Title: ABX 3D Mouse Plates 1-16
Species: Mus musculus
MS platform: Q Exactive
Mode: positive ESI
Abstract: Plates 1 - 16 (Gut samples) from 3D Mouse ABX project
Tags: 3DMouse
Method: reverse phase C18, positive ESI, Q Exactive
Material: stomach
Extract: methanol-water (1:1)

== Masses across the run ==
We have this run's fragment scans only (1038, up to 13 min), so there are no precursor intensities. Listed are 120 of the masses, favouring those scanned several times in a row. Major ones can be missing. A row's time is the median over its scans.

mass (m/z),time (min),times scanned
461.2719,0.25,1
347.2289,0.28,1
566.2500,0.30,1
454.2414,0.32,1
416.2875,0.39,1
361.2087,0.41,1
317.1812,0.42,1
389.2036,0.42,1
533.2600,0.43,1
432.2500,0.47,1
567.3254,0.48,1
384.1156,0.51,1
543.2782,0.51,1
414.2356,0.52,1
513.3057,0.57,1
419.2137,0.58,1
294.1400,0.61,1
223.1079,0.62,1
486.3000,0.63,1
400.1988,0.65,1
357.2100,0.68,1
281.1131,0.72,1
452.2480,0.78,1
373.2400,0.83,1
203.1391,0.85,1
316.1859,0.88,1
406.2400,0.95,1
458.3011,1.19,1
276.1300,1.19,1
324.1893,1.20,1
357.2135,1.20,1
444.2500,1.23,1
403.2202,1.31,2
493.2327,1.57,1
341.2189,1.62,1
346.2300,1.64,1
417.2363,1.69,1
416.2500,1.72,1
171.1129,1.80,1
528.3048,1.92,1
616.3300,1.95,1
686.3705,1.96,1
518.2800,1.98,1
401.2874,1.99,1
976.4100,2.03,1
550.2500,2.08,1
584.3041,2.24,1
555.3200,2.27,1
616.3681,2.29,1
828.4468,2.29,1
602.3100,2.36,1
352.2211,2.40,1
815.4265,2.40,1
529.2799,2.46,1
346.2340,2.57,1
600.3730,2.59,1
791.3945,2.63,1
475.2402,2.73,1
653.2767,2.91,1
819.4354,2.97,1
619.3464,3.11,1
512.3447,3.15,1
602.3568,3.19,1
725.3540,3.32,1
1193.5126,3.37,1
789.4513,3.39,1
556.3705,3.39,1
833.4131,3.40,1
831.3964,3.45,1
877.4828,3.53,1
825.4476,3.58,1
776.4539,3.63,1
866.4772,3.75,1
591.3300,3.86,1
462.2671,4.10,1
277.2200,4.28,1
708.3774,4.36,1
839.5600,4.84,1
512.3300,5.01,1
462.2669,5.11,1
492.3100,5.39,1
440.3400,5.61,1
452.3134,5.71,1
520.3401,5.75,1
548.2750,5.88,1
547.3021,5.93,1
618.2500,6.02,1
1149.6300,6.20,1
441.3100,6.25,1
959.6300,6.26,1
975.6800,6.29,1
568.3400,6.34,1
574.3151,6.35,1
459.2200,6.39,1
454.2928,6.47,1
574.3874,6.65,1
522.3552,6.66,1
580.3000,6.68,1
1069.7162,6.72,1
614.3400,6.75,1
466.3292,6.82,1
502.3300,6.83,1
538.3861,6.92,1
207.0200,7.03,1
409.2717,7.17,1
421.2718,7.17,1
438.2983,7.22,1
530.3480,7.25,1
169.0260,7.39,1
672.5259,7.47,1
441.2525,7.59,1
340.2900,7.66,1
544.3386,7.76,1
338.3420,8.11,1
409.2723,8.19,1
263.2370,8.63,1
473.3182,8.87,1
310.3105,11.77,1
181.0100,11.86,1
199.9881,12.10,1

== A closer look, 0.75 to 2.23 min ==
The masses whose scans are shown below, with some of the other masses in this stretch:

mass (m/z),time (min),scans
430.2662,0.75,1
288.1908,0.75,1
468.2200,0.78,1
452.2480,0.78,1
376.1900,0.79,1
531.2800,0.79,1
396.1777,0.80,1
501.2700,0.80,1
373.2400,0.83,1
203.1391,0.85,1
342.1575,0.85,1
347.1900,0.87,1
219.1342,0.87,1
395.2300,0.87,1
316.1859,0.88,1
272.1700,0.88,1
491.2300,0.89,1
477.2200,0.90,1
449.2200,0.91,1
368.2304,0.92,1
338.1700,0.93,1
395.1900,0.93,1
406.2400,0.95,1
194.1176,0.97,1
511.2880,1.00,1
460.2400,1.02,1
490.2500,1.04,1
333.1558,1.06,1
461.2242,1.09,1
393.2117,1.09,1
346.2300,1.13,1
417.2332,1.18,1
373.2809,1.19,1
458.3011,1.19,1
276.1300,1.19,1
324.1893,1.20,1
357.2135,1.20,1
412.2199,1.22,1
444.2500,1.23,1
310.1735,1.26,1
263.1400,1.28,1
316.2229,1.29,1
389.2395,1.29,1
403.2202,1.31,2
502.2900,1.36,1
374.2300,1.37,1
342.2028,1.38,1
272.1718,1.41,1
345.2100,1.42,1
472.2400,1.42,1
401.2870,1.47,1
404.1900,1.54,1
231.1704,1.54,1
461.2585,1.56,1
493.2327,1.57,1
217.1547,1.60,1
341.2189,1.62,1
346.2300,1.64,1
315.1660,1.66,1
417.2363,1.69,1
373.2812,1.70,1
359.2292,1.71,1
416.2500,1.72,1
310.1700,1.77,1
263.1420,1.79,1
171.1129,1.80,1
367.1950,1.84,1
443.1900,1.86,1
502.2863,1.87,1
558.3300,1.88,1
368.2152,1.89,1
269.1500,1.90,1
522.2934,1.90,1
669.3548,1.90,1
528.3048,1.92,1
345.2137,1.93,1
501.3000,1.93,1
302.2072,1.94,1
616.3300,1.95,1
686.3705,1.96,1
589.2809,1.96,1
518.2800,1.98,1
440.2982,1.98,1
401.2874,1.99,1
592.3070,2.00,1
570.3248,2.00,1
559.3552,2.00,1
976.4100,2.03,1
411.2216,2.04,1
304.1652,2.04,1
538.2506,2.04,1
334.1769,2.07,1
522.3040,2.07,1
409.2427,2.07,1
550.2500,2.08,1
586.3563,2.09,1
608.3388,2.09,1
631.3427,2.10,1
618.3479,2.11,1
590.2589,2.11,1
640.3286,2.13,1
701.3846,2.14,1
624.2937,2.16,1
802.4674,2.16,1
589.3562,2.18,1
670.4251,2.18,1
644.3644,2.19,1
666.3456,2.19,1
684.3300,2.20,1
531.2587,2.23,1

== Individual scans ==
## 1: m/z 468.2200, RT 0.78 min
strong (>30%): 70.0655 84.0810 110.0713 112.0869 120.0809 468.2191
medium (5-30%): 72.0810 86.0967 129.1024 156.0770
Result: Low-mass fragments fit 156.0770 C6H10N3O2+, 120.0809 C8H10N+, 112.0869 C5H10N3+, 110.0713 C5H8N3+, 86.0967 C5H12N+, 84.0810 C5H10N+, 72.0810 C4H10N+, 70.0655 C4H8N+. Commonly read as 120.0809 (phenylalanine immonium), 110.0713 (histidine immonium), 86.0967 (leucine or isoleucine immonium), though other structures fit.

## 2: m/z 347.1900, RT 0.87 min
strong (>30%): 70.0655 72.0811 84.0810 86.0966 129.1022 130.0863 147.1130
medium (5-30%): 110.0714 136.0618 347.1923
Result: C14H27N4O6+; most likely C14H26N4O6 as [M+H]+. No structure assigned. Estimated probability 0.70.
Fragment ions:
70.0655 C4H8N+
72.0811 C4H10N+
84.0810 C5H10N+
86.0966 C5H12N+
110.0714 C5H8N3+
130.0863 C6H12NO2+
147.1130 C6H15N2O2+
347.1923 C14H27N4O6+ precursor

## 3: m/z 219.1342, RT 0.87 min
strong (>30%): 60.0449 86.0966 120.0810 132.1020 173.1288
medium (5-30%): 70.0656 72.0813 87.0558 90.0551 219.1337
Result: C9H19N2O4+; most likely C9H18N2O4 as [M+H]+. No structure assigned. Estimated probability 0.98. Class: Carboxylic acids and derivatives.
Fragment ions:
60.0449 C2H6NO+
70.0656 C4H8N+
72.0813 C4H10N+
86.0966 C5H12N+
87.0558 C3H7N2O+
90.0551 C3H8NO2+
120.0810 C8H10N+
132.1020 C6H14NO2+ loss of C3H5NO2
173.1288 C8H17N2O2+ loss of CH2O2
219.1337 C9H19N2O4+ precursor

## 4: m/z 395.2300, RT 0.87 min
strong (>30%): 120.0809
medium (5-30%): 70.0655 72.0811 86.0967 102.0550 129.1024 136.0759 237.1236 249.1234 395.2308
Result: Tentative formulas, best first: C19H31N4O5+, score 0.58. Top candidate: [M+H]+ of C19H30N4O5. Under C19H31N4O5+: peaks explained: 249.1234 C13H17N2O3+, 237.1236 C12H17N2O3+, 136.0759 C8H10NO+, 120.0809 C8H10N+, 102.0550 C4H8NO2+, 86.0967 C5H12N+, 72.0811 C4H10N+, 70.0655 C4H8N+.

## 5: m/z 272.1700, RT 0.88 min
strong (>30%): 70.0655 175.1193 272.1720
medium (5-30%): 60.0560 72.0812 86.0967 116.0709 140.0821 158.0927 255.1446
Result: Precursor loses NH3 to 255.1446. Low-mass fragments fit 140.0821 C6H10N3O+, 116.0709 C5H10NO2+, 86.0967 C5H12N+, 72.0812 C4H10N+, 70.0655 C4H8N+. Commonly read as 86.0967 (leucine or isoleucine immonium), 70.0655 (proline immonium), though other structures fit.

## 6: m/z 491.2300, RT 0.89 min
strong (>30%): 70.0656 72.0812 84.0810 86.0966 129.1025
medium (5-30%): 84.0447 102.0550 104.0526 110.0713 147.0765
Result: Tentative composition C19H35N6O7S+. This spectrum alone may not be enough to confirm it. Estimated probability 0.55.
Fragment ions:
70.0656 C4H8N+
72.0812 C4H10N+
84.0447 C4H6NO+
84.0810 C5H10N+
86.0966 C5H12N+
102.0550 C4H8NO2+
104.0526 C4H10NS+
110.0713 C5H8N3+
147.0765 C5H11N2O3+

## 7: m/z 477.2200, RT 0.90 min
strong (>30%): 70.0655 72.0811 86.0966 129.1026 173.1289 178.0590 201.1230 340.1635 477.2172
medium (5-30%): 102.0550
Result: Tentative composition C23H30N6NaO4+. Another ion of the same compound would help confirm this. Estimated probability 0.64.
Fragment ions:
70.0655 C4H8N+
72.0811 C4H10N+
86.0966 C5H12N+
102.0550 C4H8NO2+
173.1289 C8H17N2O2+
178.0590 C6H9N3NaO2+
201.1230 C9H17N2O3+
340.1635 C17H23N3NaO3+
477.2172 C23H30N6NaO4+ precursor

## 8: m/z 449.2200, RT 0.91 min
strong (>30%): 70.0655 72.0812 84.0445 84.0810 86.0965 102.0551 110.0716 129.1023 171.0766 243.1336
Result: Tentative formulas, best first: C22H30FN4O5+, score 0.83. Top candidate: [M+H]+ of C22H29FN4O5. Under C22H30FN4O5+: peaks explained: 243.1336 C11H19N2O4+, 171.0766 C7H11N2O3+, 102.0551 C4H8NO2+, 86.0965 C5H12N+, 84.0810 C5H10N+, 84.0445 C4H6NO+, 72.0812 C4H10N+, 70.0655 C4H8N+.

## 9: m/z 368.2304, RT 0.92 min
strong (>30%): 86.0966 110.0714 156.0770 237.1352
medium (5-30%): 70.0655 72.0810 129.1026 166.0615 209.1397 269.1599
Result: C17H30N5O4+; most likely C17H29N5O4 as [M+H]+. No structure assigned. Estimated probability 0.95.
Structure candidates for C17H29N5O4 [M+H]+, most likely first:
CCC(C)C(NC(=O)C(Cc1cnc[nH]1)NC(=O)C(N)C(C)C)C(=O)O 0.14
CC(C)CC(NC(=O)C(Cc1cnc[nH]1)NC(=O)C(N)C(C)C)C(=O)O 0.07
not listed 0.79
Fragment ions:
70.0655 C4H8N+
72.0810 C4H10N+
86.0966 C5H12N+
110.0714 C5H8N3+
156.0770 C6H10N3O2+
166.0615 C7H8N3O2+
209.1397 C10H17N4O+
237.1352 C11H17N4O2+

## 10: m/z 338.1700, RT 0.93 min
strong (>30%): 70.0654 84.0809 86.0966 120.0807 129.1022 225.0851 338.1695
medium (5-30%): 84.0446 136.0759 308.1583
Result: C16H24N3O5+; most likely C16H23N3O5 as [M+H]+. No structure assigned. Estimated probability 0.89.
Fragment ions:
70.0654 C4H8N+
84.0446 C4H6NO+
84.0809 C5H10N+
86.0966 C5H12N+
120.0807 C8H10N+
136.0759 C8H10NO+
338.1695 C16H24N3O5+ precursor

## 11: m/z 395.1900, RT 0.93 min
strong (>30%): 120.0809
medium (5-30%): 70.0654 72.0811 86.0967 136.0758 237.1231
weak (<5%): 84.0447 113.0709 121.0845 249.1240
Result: Tentative composition C16H28N4NaO6+. Another ion of the same compound would help confirm this. Estimated probability 0.83.
Fragment ions:
70.0654 C4H8N+
72.0811 C4H10N+
84.0447 C4H6NO+
86.0967 C5H12N+
113.0709 C5H9N2O+
120.0809 C8H10N+
136.0758 C8H10NO+
237.1231 C12H17N2O3+
249.1240 C13H17N2O3+

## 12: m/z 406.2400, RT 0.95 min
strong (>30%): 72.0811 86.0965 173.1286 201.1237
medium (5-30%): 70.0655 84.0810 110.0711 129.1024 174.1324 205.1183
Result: Low-mass fragments fit 173.1286 C8H17N2O2+, 110.0711 C5H8N3+, 86.0965 C5H12N+, 84.0810 C5H10N+, 72.0811 C4H10N+, 70.0655 C4H8N+. Commonly read as 86.0965 (leucine or isoleucine immonium), 84.0810 (lysine or pipecolate immonium), 70.0655 (proline immonium), though other structures fit.

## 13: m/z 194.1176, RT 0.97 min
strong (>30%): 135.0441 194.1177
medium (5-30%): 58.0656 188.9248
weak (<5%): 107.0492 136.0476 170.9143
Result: [M]+ of C11H16NO2; best candidate, uncertain: (4-carboxyphenyl)methyl-trimethylazanium, C[N+](C)(C)Cc1ccc(C(=O)O)cc1. Estimated probability 0.57.
Structure candidates for C11H16NO2 [M]+, most likely first:
(4-carboxyphenyl)methyl-trimethylazanium, C[N+](C)(C)Cc1ccc(C(=O)O)cc1 0.57
(3-carboxyphenyl)methyl-trimethylazanium, C[N+](C)(C)Cc1cccc(C(=O)O)c1 0.06
not listed 0.37
Fragment ions:
58.0656 C3H8N+
107.0492 C7H7O+ loss of C4H9NO
135.0441 C8H7O2+ loss of C3H9N
194.1177 C11H16NO2+ precursor

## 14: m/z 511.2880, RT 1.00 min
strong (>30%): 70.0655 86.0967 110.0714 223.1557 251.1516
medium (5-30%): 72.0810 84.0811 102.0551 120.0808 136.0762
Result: Tentative composition C23H39N6O7+. This spectrum alone may not be enough to confirm it. Estimated probability 0.54.
Fragment ions:
70.0655 C4H8N+
72.0810 C4H10N+
84.0811 C5H10N+
86.0967 C5H12N+
102.0551 C4H8NO2+
110.0714 C5H8N3+
120.0808 C8H10N+
136.0762 C8H10NO+
223.1557 C11H19N4O+
251.1516 C14H21NO3+•

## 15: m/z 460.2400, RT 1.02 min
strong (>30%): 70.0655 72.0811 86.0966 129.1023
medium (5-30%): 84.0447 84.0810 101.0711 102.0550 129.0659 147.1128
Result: C19H34N5O8+; most likely C19H33N5O8 as [M+H]+. No structure assigned. Estimated probability 0.84.
Fragment ions:
70.0655 C4H8N+
72.0811 C4H10N+
84.0447 C4H6NO+
84.0810 C5H10N+
86.0966 C5H12N+
101.0711 C4H9N2O+
102.0550 C4H8NO2+
129.0659 C5H9N2O2+
147.1128 C6H15N2O2+

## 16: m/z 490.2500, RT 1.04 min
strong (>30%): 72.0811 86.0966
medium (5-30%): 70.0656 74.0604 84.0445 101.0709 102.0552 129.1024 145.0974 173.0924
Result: Tentative composition C20H36N5O9+. Another ion of the same compound would help confirm this. Estimated probability 0.65.
Fragment ions:
70.0656 C4H8N+
72.0811 C4H10N+
74.0604 C3H8NO+
84.0445 C4H6NO+
86.0966 C5H12N+
101.0709 C4H9N2O+
102.0552 C4H8NO2+
145.0974 C6H13N2O2+
173.0924 C7H13N2O3+

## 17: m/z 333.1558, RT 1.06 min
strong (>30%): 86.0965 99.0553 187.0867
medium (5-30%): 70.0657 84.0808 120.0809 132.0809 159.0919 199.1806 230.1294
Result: [M+H]+ of C16H20N4O4; probably CC(N)C(=O)NC(Cc1c[nH]c2ccccc12)C(=O)NCC(=O)O or a near isomer. Estimated probability 0.74. Class: Polypeptides.
Fragment ions:
70.0657 C4H8N+
84.0808 C5H10N+
86.0965 C5H12N+
99.0553 C4H7N2O+
120.0809 C8H10N+
132.0809 C9H10N+
159.0919 C10H11N2+
187.0867 C11H11N2O+
230.1294 C13H16N3O+

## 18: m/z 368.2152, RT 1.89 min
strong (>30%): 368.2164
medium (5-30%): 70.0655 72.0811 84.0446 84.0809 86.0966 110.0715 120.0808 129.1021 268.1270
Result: C16H31N3NaO5+; most likely C16H31N3O5 as [M+Na]+. No structure assigned. Another ion of the same compound would help confirm this. Estimated probability 0.88.
Fragment ions:
70.0655 C4H8N+
72.0811 C4H10N+
84.0446 C4H6NO+
84.0809 C5H10N+
86.0966 C5H12N+
110.0715 C5H8N3+
120.0808 C8H10N+
268.1270 C10H19N3NaO4+
368.2164 C16H31N3NaO5+ precursor

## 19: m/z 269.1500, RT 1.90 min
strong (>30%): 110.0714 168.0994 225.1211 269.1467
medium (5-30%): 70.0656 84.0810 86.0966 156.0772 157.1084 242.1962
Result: Low-mass fragments fit 110.0714 C5H8N3+, 86.0966 C5H12N+, 84.0810 C5H10N+, 70.0656 C4H8N+. Commonly read as 110.0714 (histidine immonium), 86.0966 (leucine or isoleucine immonium), 84.0810 (lysine or pipecolate immonium), though other structures fit.

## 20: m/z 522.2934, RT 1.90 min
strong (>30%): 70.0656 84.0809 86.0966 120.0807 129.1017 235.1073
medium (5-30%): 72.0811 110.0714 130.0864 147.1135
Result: Tentative composition C25H40N5O7+. Estimated probability 0.72.
Fragment ions:
70.0656 C4H8N+
72.0811 C4H10N+
84.0809 C5H10N+
86.0966 C5H12N+
110.0714 C5H8N3+
120.0807 C8H10N+
130.0864 C6H12NO2+
147.1135 C6H15N2O2+
235.1073 C12H15N2O3+

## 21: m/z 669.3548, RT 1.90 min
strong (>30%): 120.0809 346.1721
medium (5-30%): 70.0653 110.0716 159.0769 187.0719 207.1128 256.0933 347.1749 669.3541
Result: Tentative composition C27H50N8NaO10+. Another ion of the same compound would help confirm this. Estimated probability 0.55.
Fragment ions:
70.0653 C4H8N+
110.0716 C5H8N3+
120.0809 C8H10N+
159.0769 C6H11N2O3+
207.1128 C11H15N2O2+
256.0933 C10H14N3O5+
669.3541 C27H50N8NaO10+ precursor

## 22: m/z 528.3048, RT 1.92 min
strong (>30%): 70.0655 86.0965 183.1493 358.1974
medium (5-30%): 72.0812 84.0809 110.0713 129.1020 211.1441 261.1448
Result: Tentative composition C24H42N5O8+. Estimated probability 0.70.
Fragment ions:
70.0655 C4H8N+
72.0812 C4H10N+
84.0809 C5H10N+
86.0965 C5H12N+
110.0713 C5H8N3+
183.1493 C10H19N2O+
211.1441 C11H19N2O2+
261.1448 C11H21N2O5+
358.1974 C16H28N3O6+

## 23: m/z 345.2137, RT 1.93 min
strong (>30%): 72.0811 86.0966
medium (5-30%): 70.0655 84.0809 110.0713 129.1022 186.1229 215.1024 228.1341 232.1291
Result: [M+H]+ of C15H28N4O5; a weak lead is Ile-Asn-Val, CCC(C)C(N)C(=O)NC(CC(N)=O)C(=O)NC(C(=O)O)C(C)C or something close to it. Estimated probability 0.52. Class: Polypeptides.
Structure candidates for C15H28N4O5 [M+H]+, most likely first:
Ile-Asn-Val, CCC(C)C(N)C(=O)NC(CC(N)=O)C(=O)NC(C(=O)O)C(C)C 0.38
Leu-Asn-Val, CC(C)CC(N)C(=O)NC(CC(N)=O)C(=O)NC(C(=O)O)C(C)C 0.07
not listed 0.55
Fragment ions:
70.0655 C4H8N+
72.0811 C4H10N+
84.0809 C5H10N+
86.0966 C5H12N+
110.0713 C5H8N3+
186.1229 C8H16N3O2+
215.1024 C9H15N2O4+
228.1341 C10H18N3O3+
232.1291 C9H18N3O4+

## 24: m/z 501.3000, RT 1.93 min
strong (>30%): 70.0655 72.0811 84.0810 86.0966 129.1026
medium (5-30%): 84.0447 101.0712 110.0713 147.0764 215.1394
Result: Low-mass fragments fit 147.0764 C5H11N2O3+, 110.0713 C5H8N3+, 101.0712 C4H9N2O+, 86.0966 C5H12N+, 84.0810 C5H10N+, 84.0447 C4H6NO+, 72.0811 C4H10N+, 70.0655 C4H8N+. Commonly read as 110.0713 (histidine immonium), 86.0966 (leucine or isoleucine immonium), 84.0810 (lysine or pipecolate immonium), though other structures fit. Tentative formulas, best first: C27H42N4O3P+, score 0.12.

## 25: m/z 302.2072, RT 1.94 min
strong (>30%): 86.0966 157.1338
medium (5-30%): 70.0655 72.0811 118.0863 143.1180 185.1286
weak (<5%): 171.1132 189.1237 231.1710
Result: [M+H]+ of C14H27N3O4; a weak lead is Ala-Ile-Val, CCC(C)C(NC(=O)C(C)N)C(=O)NC(C(=O)O)C(C)C or something close to it. Estimated probability 0.58.
Fragment ions:
70.0655 C4H8N+
72.0811 C4H10N+
86.0966 C5H12N+
118.0863 C5H12NO2+
143.1180 C7H15N2O+
157.1338 C8H17N2O+
185.1286 C9H17N2O2+
231.1710 C11H23N2O3+ loss of C3H5NO

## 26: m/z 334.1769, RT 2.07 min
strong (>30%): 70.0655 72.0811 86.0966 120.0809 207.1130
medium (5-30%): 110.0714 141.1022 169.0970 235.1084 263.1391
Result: Tentative composition C17H24N3O4+. Estimated probability 0.64.
Fragment ions:
70.0655 C4H8N+
72.0811 C4H10N+
86.0966 C5H12N+
110.0714 C5H8N3+
120.0809 C8H10N+
141.1022 C7H13N2O+
169.0970 C8H13N2O2+
207.1130 C11H15N2O2+
235.1084 C12H15N2O3+ loss of C5H9NO
263.1391 C14H19N2O3+ loss of C3H5NO

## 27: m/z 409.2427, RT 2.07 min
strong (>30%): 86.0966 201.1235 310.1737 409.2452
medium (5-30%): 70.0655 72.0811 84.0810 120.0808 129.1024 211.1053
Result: Low-mass fragments fit 120.0808 C8H10N+, 86.0966 C5H12N+, 84.0810 C5H10N+, 72.0811 C4H10N+, 70.0655 C4H8N+. Commonly read as 120.0808 (phenylalanine immonium), 86.0966 (leucine or isoleucine immonium), 84.0810 (lysine or pipecolate immonium), though other structures fit.

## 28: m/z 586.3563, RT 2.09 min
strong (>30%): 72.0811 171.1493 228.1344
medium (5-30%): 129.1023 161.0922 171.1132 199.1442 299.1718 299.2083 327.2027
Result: C26H48N7O8+; most likely C26H47N7O8 as [M+H]+. No structure assigned. Estimated probability 0.71.
Fragment ions:
72.0811 C4H10N+
161.0922 C6H13N2O3+
171.1132 C8H15N2O2+
171.1493 C9H19N2O+
199.1442 C10H19N2O2+
228.1344 C10H18N3O3+
299.1718 C13H23N4O4+
299.2083 C14H27N4O3+

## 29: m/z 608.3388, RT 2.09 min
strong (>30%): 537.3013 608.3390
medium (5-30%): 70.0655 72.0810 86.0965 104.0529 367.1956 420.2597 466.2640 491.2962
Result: Comes out with scan 28, and the two masses fit one molecule, C26H47N7O8, as [M+H]+ there and [M+Na]+ here. The ion is then C26H47N7NaO8+.
Fragment ions:
70.0655 C4H8N+
72.0810 C4H10N+
86.0965 C5H12N+
367.1956 C15H28N4NaO5+
491.2962 C22H40N6NaO5+
537.3013 C23H42N6NaO7+ loss of C3H5NO
608.3390 C26H47N7NaO8+ precursor

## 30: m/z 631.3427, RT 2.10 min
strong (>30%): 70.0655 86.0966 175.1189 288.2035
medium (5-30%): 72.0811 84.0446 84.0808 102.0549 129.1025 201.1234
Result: C26H47N8O10+; most likely C26H46N8O10 as [M+H]+. No structure assigned. Estimated probability 0.87.
Fragment ions:
70.0655 C4H8N+
72.0811 C4H10N+
84.0446 C4H6NO+
84.0808 C5H10N+
86.0966 C5H12N+
102.0549 C4H8NO2+
175.1189 C6H15N4O2+
201.1234 C9H17N2O3+
288.2035 C12H26N5O3+

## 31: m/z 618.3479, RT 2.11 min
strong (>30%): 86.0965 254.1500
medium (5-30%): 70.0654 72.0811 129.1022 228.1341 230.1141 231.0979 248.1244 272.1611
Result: Tentative composition C26H48N7O10+. Estimated probability 0.75.
Structure candidates for C26H47N7O10 [M+H]+, most likely first:
CC(C)CC(NC(=O)C(NC(=O)CN)C(C)O)C(=O)NC(C(=O)NC(CCC(N)=O)C(=O)NC(C(=O)O)C(C)O)C(C)C (in silico) 0.12
not listed 0.88
Fragment ions:
70.0654 C4H8N+
72.0811 C4H10N+
86.0965 C5H12N+
228.1341 C10H18N3O3+
230.1141 C9H16N3O4+
231.0979 C9H15N2O5+
248.1244 C9H18N3O5+
254.1500 C12H20N3O3+

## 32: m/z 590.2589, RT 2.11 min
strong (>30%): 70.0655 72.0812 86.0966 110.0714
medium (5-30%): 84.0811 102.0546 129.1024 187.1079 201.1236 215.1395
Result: C26H36N7O9+; most likely C26H35N7O9 as [M+H]+. No structure assigned. Estimated probability 0.89.
Structure candidates for C26H35N7O9 [M+H]+, most likely first:
CC(NC(=O)C(NC(=O)C(N)CC(=O)O)C(C)O)C(=O)NC(Cc1cnc[nH]1)C(=O)NC(Cc1ccccc1)C(=O)O (in silico) 0.04
CC(NC(=O)C(CCC(=O)O)NC(=O)C(N)CO)C(=O)NC(Cc1cnc[nH]1)C(=O)NC(Cc1ccccc1)C(=O)O (in silico) 0.03
CC(NC(=O)C(CO)NC(=O)C(N)CCC(=O)O)C(=O)NC(Cc1cnc[nH]1)C(=O)NC(Cc1ccccc1)C(=O)O (in silico) 0.03
not listed 0.90
Fragment ions:
70.0655 C4H8N+
72.0812 C4H10N+
84.0811 C5H10N+
86.0966 C5H12N+
102.0546 C4H8NO2+
110.0714 C5H8N3+
187.1079 C8H15N2O3+
201.1236 C9H17N2O3+
215.1395 C10H19N2O3+

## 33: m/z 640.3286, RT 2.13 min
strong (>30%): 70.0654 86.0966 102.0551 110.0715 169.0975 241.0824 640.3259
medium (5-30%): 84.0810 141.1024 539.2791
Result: Low-mass fragments fit 169.0975 C8H13N2O2+, 141.1024 C7H13N2O+, 110.0715 C5H8N3+, 102.0551 C4H8NO2+, 86.0966 C5H12N+, 84.0810 C5H10N+, 70.0654 C4H8N+. Commonly read as 110.0715 (histidine immonium), 86.0966 (leucine or isoleucine immonium), 84.0810 (lysine or pipecolate immonium), though other structures fit.

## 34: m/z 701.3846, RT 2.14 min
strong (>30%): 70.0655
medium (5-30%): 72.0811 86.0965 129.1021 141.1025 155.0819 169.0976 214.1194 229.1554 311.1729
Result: Tentative composition C30H53N8O11+. Another ion of the same compound would help confirm this. Estimated probability 0.50.
Fragment ions:
70.0655 C4H8N+
72.0811 C4H10N+
86.0965 C5H12N+
141.1025 C7H13N2O+
155.0819 C7H11N2O2+
169.0976 C8H13N2O2+
214.1194 C9H16N3O3+
229.1554 C11H21N2O3+

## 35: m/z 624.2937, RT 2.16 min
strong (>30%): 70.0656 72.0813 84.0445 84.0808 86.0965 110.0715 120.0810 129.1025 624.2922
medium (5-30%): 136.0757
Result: Low-mass fragments fit 136.0757 C8H10NO+, 120.0810 C8H10N+, 110.0715 C5H8N3+, 86.0965 C5H12N+, 84.0808 C5H10N+, 84.0445 C4H6NO+, 72.0813 C4H10N+, 70.0656 C4H8N+. Commonly read as 136.0757 (tyrosine immonium), 120.0810 (phenylalanine immonium), 110.0715 (histidine immonium), though other structures fit.

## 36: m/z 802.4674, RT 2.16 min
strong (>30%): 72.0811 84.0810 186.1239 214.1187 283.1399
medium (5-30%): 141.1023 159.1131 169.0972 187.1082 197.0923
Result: Low-mass fragments fit 169.0972 C8H13N2O2+, 159.1131 C7H15N2O2+, 141.1023 C7H13N2O+, 84.0810 C5H10N+, 72.0811 C4H10N+. Commonly read as 84.0810 (lysine or pipecolate immonium), though other structures fit.

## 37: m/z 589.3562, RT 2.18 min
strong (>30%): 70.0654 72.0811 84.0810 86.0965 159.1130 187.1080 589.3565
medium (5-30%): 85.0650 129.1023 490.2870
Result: Low-mass fragments fit 159.1130 C7H15N2O2+, 86.0965 C5H12N+, 85.0650 C5H9O+, 84.0810 C5H10N+, 72.0811 C4H10N+, 70.0654 C4H8N+. Commonly read as 86.0965 (leucine or isoleucine immonium), 84.0810 (lysine or pipecolate immonium), 70.0654 (proline immonium), though other structures fit. Tentative formulas, best first: C26H49N6O9+, score 0.23.

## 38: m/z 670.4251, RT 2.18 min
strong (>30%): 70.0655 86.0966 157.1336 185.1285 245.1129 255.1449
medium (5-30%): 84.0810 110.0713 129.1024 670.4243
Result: C30H56N9O8+; most likely C30H55N9O8 as [M+H]+. No structure assigned. Estimated probability 0.72.
Fragment ions:
70.0655 C4H8N+
84.0810 C5H10N+
86.0966 C5H12N+
110.0713 C5H8N3+
157.1336 C8H17N2O+
185.1285 C9H17N2O2+
245.1129 C10H17N2O5+
670.4243 C30H56N9O8+ precursor

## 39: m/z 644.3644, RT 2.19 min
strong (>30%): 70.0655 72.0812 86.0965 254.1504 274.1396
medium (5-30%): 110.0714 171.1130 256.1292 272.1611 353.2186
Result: Tentative composition C28H50N7O10+. This spectrum alone may not be enough to confirm it. Estimated probability 0.64.
Fragment ions:
70.0655 C4H8N+
72.0812 C4H10N+
86.0965 C5H12N+
110.0714 C5H8N3+
171.1130 C8H15N2O2+
254.1504 C12H20N3O3+
256.1292 C11H18N3O4+
274.1396 C11H20N3O5+

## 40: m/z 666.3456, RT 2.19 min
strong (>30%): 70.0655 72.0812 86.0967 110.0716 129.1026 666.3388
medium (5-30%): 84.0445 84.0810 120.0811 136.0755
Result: Low-mass fragments fit 136.0755 C8H10NO+, 120.0811 C8H10N+, 110.0716 C5H8N3+, 86.0967 C5H12N+, 84.0810 C5H10N+, 84.0445 C4H6NO+, 72.0812 C4H10N+, 70.0655 C4H8N+. Commonly read as 110.0716 (histidine immonium), 86.0967 (leucine or isoleucine immonium), 84.0810 (lysine or pipecolate immonium), though other structures fit. Tentative formulas, best first: C29H52N3O14+, score 0.10.

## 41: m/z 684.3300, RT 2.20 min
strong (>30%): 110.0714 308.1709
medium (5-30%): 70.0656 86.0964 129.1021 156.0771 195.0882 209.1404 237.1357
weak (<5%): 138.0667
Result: Low-mass fragments fit 156.0771 C6H10N3O2+, 110.0714 C5H8N3+, 86.0964 C5H12N+, 70.0656 C4H8N+. Commonly read as 110.0714 (histidine immonium), 86.0964 (leucine or isoleucine immonium), 70.0656 (proline immonium), though other structures fit. Tentative formulas, best first: C27H50N5O15+, score 0.12.

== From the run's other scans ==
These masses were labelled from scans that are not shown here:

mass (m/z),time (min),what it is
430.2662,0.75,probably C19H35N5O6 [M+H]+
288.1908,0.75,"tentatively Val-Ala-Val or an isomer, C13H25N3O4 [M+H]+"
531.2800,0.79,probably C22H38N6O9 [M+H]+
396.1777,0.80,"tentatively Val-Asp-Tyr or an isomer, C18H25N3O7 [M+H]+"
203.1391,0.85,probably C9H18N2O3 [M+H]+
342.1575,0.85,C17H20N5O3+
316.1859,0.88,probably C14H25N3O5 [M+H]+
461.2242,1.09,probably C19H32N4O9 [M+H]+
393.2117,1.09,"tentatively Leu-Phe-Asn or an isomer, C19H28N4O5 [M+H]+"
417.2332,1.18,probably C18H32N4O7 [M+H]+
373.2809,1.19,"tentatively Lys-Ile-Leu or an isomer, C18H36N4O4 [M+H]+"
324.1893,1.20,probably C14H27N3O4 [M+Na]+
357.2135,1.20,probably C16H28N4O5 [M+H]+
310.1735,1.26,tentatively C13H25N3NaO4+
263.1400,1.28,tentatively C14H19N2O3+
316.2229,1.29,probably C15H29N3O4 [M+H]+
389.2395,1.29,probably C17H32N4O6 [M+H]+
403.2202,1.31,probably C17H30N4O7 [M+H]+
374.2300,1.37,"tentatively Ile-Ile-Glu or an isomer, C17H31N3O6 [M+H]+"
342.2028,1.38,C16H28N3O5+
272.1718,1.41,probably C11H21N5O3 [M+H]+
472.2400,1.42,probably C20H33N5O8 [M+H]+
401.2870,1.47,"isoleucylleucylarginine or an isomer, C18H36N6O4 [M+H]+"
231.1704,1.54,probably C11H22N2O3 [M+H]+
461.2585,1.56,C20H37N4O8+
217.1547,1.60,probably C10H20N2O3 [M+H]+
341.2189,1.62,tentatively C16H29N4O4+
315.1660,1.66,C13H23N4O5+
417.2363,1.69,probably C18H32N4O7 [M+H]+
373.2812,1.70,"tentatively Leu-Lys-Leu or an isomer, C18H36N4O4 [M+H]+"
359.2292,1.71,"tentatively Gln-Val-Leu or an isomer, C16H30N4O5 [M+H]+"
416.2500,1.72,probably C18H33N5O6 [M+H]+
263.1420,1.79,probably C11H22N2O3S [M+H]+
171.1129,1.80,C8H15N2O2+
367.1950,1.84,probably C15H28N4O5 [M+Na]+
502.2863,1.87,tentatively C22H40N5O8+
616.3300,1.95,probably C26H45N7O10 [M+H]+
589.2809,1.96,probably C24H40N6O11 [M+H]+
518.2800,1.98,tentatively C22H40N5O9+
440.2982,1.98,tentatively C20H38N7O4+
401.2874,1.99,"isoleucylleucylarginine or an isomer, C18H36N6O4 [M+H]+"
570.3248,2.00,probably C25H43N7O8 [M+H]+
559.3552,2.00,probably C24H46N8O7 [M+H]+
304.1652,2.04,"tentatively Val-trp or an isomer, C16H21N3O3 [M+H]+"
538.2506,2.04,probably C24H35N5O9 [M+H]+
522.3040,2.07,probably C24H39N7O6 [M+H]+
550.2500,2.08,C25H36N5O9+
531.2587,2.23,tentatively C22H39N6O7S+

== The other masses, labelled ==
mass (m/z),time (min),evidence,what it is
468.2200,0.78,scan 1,unlabelled
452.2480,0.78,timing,probably [M+Na]+ of the molecule that gives 430.2662 (C19H35N5O6)
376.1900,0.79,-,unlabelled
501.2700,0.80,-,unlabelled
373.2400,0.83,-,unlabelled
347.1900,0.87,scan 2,probably C14H26N4O6 [M+H]+
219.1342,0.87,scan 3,probably C9H18N2O4 [M+H]+
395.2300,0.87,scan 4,unlabelled
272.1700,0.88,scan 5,unlabelled
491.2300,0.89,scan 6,tentatively C19H35N6O7S+
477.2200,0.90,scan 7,tentatively C23H30N6NaO4+
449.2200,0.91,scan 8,unlabelled
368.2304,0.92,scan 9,probably C17H29N5O4 [M+H]+
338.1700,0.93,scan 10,probably C16H23N3O5 [M+H]+
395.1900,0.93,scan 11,tentatively C16H28N4NaO6+
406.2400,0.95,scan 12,unlabelled
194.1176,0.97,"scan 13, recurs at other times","tentatively (4-carboxyphenyl)methyl-trimethylazanium, C11H16NO2 [M]+, usually a lab contaminant (perhaps background, or a peak's tail)"
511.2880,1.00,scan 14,tentatively C23H39N6O7+
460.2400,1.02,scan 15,probably C19H33N5O8 [M+H]+
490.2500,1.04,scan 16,tentatively C20H36N5O9+
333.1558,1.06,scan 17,"likely CC(N)C(=O)NC(Cc1c[nH]c2ccccc12)C(=O)NCC(=O)O or an isomer, C16H20N4O4 [M+H]+"
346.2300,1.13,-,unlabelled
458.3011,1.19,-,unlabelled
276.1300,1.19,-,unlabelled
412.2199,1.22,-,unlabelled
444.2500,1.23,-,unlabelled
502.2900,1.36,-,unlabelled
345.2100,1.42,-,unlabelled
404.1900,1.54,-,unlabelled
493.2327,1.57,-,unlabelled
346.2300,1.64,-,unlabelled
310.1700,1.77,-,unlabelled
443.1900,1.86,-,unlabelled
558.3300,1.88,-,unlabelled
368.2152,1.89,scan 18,probably C16H31N3O5 [M+Na]+
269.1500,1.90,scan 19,unlabelled
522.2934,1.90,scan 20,tentatively C25H40N5O7+
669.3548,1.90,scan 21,tentatively C27H50N8NaO10+
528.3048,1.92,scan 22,tentatively C24H42N5O8+
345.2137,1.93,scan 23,"tentatively Ile-Asn-Val or an isomer, C15H28N4O5 [M+H]+"
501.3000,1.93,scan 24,unlabelled
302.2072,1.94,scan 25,"tentatively Ala-Ile-Val or an isomer, C14H27N3O4 [M+H]+"
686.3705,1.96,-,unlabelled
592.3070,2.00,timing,probably [M+Na]+ of the molecule that gives 570.3248 (C25H43N7O8)
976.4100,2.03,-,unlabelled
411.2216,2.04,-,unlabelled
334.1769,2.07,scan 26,tentatively C17H24N3O4+
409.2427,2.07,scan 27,unlabelled
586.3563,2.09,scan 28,probably C26H47N7O8 [M+H]+
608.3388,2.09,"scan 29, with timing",probably [M+Na]+ of the molecule that gives 586.3563 (C26H47N7O8)
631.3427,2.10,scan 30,probably C26H46N8O10 [M+H]+
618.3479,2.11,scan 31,tentatively C26H48N7O10+
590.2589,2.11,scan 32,probably C26H35N7O9 [M+H]+
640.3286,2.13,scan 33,unlabelled
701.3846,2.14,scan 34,tentatively C30H53N8O11+
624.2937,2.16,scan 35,unlabelled
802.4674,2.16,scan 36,unlabelled
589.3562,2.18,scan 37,unlabelled
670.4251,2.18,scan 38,probably C30H55N9O8 [M+H]+
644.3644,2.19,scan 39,tentatively C28H50N7O10+
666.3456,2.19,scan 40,unlabelled
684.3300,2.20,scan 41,unlabelled

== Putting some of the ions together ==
- At 0.75 min, 2 masses probably come from one molecule, C19H35N5O6: 430.2662 [M+H]+ and 452.2480 [M+Na]+.
- At 2.00 min, 2 masses probably come from one molecule, C25H43N7O8: 570.3248 [M+H]+ and 592.3070 [M+Na]+.
- At 2.09 min, 2 masses probably come from one molecule, C26H47N7O8: 586.3563 [M+H]+ and 608.3388 [M+Na]+.